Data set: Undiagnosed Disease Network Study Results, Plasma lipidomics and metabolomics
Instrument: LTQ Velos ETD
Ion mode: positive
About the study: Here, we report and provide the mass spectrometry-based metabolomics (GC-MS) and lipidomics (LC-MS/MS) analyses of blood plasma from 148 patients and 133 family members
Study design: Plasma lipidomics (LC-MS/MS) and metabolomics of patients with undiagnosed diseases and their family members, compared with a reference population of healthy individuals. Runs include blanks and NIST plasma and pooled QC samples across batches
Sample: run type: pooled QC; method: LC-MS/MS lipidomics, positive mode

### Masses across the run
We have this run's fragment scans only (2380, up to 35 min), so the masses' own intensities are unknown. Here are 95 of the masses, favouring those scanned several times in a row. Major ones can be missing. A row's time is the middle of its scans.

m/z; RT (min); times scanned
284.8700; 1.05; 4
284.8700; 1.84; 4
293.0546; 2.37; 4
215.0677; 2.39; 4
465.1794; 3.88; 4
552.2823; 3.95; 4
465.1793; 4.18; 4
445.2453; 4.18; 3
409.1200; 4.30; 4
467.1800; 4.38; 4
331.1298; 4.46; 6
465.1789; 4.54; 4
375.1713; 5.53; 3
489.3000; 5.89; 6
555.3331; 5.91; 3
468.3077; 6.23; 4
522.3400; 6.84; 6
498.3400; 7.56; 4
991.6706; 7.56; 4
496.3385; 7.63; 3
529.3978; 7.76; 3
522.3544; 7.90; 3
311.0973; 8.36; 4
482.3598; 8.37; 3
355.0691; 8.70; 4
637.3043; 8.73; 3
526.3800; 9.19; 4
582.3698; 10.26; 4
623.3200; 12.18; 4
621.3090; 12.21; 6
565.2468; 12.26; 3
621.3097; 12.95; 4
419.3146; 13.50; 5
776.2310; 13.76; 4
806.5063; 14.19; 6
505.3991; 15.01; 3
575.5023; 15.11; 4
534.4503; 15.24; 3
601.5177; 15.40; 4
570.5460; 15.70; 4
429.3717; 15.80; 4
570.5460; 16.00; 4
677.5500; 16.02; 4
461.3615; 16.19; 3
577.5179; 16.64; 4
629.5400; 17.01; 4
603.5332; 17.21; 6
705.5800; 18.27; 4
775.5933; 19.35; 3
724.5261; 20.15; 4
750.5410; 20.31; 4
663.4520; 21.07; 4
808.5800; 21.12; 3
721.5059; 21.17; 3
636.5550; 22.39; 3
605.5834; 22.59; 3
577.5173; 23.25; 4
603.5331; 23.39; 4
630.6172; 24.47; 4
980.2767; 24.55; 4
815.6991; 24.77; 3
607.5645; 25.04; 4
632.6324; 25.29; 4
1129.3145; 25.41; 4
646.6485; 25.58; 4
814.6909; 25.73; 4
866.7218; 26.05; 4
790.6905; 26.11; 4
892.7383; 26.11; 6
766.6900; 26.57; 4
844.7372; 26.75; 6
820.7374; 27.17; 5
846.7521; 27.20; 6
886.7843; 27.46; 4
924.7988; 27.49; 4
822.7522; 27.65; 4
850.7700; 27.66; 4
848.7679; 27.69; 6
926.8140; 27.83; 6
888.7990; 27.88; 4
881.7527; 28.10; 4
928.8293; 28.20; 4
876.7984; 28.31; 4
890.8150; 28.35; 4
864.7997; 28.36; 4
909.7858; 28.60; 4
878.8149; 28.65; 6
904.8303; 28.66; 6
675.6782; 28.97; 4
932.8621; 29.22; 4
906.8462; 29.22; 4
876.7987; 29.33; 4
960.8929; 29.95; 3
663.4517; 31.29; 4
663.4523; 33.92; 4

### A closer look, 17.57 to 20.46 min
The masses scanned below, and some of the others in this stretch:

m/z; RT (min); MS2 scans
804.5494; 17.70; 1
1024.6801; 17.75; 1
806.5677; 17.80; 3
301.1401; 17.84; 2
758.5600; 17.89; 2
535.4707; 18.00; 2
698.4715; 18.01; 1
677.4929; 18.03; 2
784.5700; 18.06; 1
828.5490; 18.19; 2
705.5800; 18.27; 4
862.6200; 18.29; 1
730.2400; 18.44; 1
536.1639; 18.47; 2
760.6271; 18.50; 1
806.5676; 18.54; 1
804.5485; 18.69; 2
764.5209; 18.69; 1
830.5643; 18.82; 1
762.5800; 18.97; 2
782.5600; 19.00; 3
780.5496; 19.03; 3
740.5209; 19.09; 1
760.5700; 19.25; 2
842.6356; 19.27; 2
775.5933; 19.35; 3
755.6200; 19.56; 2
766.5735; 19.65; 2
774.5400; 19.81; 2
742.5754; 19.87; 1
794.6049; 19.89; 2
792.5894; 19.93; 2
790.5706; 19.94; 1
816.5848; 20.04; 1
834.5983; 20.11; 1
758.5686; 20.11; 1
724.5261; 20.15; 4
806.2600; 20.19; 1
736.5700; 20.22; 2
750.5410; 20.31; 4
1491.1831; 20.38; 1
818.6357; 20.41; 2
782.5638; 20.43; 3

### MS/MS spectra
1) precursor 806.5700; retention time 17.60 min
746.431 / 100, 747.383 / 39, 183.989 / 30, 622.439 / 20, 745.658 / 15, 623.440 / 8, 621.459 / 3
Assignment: Ion formula probably C46H81NO8P+. A better scan would help confirm this. Much of the strong signal is not assigned to this ion.

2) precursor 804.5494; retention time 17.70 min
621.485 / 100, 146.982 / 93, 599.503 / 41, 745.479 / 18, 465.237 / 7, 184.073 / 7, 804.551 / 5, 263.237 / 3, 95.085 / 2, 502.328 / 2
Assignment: Likely formula C44H80NO8P ([M+Na]+, ion C44H80NNaO8P+).
Peak assignments:
  804.551 = C44H80NNaO8P+ (precursor)
  745.479 = C41H71NaO8P+ loss of C3H9N
  465.237 = C23H39NaO6P+
  146.982 = C2H5NaO4P+

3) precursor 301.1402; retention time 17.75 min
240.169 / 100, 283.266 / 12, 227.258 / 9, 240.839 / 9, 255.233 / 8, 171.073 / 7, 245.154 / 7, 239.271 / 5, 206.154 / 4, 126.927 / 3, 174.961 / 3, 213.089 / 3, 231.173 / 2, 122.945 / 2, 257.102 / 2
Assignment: Ion formula probably C16H22NaO4+. A better scan would help confirm this.

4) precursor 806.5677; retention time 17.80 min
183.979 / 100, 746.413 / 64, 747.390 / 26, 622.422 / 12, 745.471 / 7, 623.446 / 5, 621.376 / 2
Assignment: A weak lead: PC 38:6, C46H80NO8P, [M+H]+.
Peak assignments:
  623.446 = C36H64O6P+
  622.422 = C35H61NO6P+

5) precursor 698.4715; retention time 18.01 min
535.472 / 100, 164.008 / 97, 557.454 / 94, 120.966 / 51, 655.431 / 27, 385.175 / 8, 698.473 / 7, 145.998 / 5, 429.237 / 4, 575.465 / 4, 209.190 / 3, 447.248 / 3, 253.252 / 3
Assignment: Likely formula C36H70NO8P ([M+Na]+, ion C36H70NNaO8P+).
Peak assignments:
  698.473 = C36H70NNaO8P+ (precursor)
  655.431 = C34H65NaO8P+ loss of C2H5N
  557.454 = C34H62NaO4+
  535.472 = C34H63O4+
  429.237 = C20H39NaO6P+
  385.175 = C17H31NaO6P+
  164.008 = C2H8NNaO4P+
  145.998 = C2H6NNaO3P+

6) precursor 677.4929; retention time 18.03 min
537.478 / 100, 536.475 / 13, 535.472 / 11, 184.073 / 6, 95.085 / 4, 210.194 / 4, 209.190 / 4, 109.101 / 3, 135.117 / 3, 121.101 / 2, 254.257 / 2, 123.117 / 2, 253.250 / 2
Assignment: Composition C36H71NO8P+; not identified further. Likely class: Glycerophospholipids. What was isolated is the M+1 isotope of that ion.

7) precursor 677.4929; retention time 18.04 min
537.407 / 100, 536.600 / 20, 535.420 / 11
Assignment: Ion formula probably C36H71NO8P+. What was isolated is the M+1 isotope of that ion.

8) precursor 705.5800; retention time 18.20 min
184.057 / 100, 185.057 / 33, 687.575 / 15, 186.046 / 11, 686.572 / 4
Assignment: Ion formula probably C40H82O7P+. A better scan would help confirm this.

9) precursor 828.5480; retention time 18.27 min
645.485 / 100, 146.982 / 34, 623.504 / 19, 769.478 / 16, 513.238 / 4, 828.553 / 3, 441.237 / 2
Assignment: Likely formula C46H80NO8P ([M+Na]+, ion C46H80NNaO8P+).
Peak assignments:
  828.553 = C46H80NNaO8P+ (precursor)
  769.478 = C43H71NaO8P+ loss of C3H9N
  623.504 = C41H67O4+
  513.238 = C27H39NaO6P+
  146.982 = C2H5NaO4P+

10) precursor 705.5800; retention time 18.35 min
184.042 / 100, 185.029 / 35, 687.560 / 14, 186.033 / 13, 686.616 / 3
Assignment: Ion formula probably C40H82O7P+. A better scan would help confirm this. Much of the strong signal is not assigned to this ion.

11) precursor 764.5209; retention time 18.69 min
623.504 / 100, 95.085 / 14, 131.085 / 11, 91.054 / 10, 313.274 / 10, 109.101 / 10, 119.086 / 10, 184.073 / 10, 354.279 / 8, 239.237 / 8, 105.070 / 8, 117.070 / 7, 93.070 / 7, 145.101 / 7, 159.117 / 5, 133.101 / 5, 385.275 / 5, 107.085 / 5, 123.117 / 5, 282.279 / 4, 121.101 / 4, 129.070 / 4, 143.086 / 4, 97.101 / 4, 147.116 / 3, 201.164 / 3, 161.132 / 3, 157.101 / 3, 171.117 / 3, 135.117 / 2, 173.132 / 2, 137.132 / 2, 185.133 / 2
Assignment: Composition C43H75NO8P+; not identified further. Likely class: Glycerophospholipids.
Peak assignments:
  623.504 = C41H67O4+
  385.275 = C25H37O3+
  354.279 = C24H36NO+
  313.274 = C19H37O3+
  282.279 = C18H36NO+
  239.237 = C16H31O+
  184.073 = C5H15NO4P+
  159.117 = C12H15+
  145.101 = C11H13+
  133.101 = C10H13+
  131.085 = C10H11+
  129.070 = C10H9+
  123.117 = C9H15+
  121.101 = C9H13+
  119.086 = C9H11+
  117.070 = C9H9+
  109.101 = C8H13+
  107.085 = C8H11+
  105.070 = C8H9+
  95.085 = C7H11+
  93.070 = C7H9+
  91.054 = C7H7+

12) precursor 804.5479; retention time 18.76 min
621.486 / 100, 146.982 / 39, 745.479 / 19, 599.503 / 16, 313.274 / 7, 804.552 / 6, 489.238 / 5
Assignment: Likely formula C44H80NO8P ([M+Na]+, ion C44H80NNaO8P+).
Peak assignments:
  804.552 = C44H80NNaO8P+ (precursor)
  745.479 = C41H71NaO8P+ loss of C3H9N
  599.503 = C39H67O4+
  489.238 = C25H39NaO6P+
  313.274 = C19H37O3+
  146.982 = C2H5NaO4P+

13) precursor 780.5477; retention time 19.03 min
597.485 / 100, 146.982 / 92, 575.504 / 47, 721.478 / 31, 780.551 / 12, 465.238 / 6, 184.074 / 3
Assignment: Likely formula C42H80NO8P ([M+Na]+, ion C42H80NNaO8P+).
Peak assignments:
  780.551 = C42H80NNaO8P+ (precursor)
  721.478 = C39H71NaO8P+ loss of C3H9N
  575.504 = C37H67O4+
  465.238 = C23H39NaO6P+
  146.982 = C2H5NaO4P+

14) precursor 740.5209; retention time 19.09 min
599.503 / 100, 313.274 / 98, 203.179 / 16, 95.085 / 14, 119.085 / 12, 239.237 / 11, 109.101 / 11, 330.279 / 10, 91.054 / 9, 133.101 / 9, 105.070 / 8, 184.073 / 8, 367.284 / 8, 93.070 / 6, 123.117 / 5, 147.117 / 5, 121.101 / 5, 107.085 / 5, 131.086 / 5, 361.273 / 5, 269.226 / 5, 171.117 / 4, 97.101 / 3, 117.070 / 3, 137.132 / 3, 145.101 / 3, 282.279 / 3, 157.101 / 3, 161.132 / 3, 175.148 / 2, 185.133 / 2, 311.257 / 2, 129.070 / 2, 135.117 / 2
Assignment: Composition C41H75NO8P+; not identified further. Likely class: Glycerophospholipids.
Peak assignments:
  599.503 = C39H67O4+
  367.284 = C22H39O4+
  361.273 = C23H37O3+
  330.279 = C22H36NO+
  313.274 = C19H37O3+
  269.226 = C20H29+
  239.237 = C16H31O+
  203.179 = C15H23+
  184.073 = C5H15NO4P+
  147.117 = C11H15+
  133.101 = C10H13+
  131.086 = C10H11+
  123.117 = C9H15+
  121.101 = C9H13+
  119.085 = C9H11+
  109.101 = C8H13+
  107.085 = C8H11+
  105.070 = C8H9+
  95.085 = C7H11+
  93.070 = C7H9+
  91.054 = C7H7+

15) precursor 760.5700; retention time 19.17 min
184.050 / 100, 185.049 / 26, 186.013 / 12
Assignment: Ion formula probably C45H78NO8+. A better scan would help confirm this.

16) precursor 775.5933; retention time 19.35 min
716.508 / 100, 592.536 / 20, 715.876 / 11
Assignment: Ion formula probably C42H84N2O8P+. A better scan would help confirm this.

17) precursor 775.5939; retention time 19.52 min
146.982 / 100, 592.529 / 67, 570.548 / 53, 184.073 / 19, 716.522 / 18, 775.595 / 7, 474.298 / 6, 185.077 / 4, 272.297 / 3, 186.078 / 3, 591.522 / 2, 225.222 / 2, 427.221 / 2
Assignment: Ion formula probably C42H84N2O8P+. A better scan would help confirm this.
Peak assignments:
  775.595 = C42H84N2O8P+ (precursor)
  716.522 = C39H75NO8P+ loss of C3H9N
  592.529 = C37H70NO4+
  474.298 = C24H45NO6P+
  184.073 = C5H15NO4P+

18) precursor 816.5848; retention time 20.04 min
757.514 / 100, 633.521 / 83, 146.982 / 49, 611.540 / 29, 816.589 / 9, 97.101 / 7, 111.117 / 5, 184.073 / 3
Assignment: Likely formula C46H84NO7P ([M+Na]+, ion C46H84NNaO7P+).
Peak assignments:
  816.589 = C46H84NNaO7P+ (precursor)
  757.514 = C43H75NaO7P+ loss of C3H9N
  611.540 = C41H71O3+
  146.982 = C2H5NaO4P+
  111.117 = C8H15+
  97.101 = C7H13+

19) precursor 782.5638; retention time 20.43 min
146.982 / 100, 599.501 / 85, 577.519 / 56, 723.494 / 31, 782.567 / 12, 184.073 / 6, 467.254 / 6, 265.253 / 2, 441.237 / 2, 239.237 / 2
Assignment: [M+Na]+ of PC 34:1, C42H82NO8P.
Peak assignments:
  782.567 = C42H82NNaO8P+ (precursor)
  723.494 = C39H73NaO8P+ loss of C3H9N
  577.519 = C37H69O4+
  467.254 = C23H41NaO6P+
  146.982 = C2H5NaO4P+

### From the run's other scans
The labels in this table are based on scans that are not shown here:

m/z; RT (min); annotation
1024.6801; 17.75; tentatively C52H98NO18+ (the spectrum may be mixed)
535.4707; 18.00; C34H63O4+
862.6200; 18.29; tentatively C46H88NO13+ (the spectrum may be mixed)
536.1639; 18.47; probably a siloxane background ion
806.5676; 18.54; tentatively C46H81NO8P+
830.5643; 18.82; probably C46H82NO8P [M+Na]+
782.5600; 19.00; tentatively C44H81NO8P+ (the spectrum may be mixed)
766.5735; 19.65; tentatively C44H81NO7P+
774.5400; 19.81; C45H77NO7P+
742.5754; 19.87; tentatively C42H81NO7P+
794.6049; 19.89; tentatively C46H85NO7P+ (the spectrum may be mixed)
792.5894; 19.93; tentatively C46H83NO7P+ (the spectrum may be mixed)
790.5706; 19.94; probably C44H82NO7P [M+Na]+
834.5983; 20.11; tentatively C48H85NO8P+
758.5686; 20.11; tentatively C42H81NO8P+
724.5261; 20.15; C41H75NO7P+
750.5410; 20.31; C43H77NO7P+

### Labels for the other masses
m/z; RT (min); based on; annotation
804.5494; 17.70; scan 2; probably C44H80NO8P [M+Na]+
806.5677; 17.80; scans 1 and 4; tentatively PC 38:6, C46H80NO8P [M+H]+
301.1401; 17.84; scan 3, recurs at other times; tentatively C16H22NaO4+ (perhaps background, or a peak's tail)
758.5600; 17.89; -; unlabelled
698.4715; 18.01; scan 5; probably C36H70NO8P [M+Na]+
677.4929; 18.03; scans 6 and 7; perhaps an isotope peak of C36H71NO8P+
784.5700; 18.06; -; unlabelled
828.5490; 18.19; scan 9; probably C46H80NO8P [M+Na]+
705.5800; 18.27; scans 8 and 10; tentatively C40H82O7P+
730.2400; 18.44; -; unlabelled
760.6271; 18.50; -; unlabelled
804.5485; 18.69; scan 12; probably C44H80NO8P [M+Na]+
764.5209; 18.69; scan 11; C43H75NO8P+
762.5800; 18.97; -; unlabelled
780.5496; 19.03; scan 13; probably C42H80NO8P [M+Na]+
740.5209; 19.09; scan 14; C41H75NO8P+
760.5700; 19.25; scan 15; tentatively C45H78NO8+
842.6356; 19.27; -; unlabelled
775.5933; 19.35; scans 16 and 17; tentatively C42H84N2O8P+
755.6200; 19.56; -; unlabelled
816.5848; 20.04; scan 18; probably C46H84NO7P [M+Na]+
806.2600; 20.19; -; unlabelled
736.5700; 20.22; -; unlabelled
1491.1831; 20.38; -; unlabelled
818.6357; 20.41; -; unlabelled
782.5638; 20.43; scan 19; PC 34:1, C42H82NO8P [M+Na]+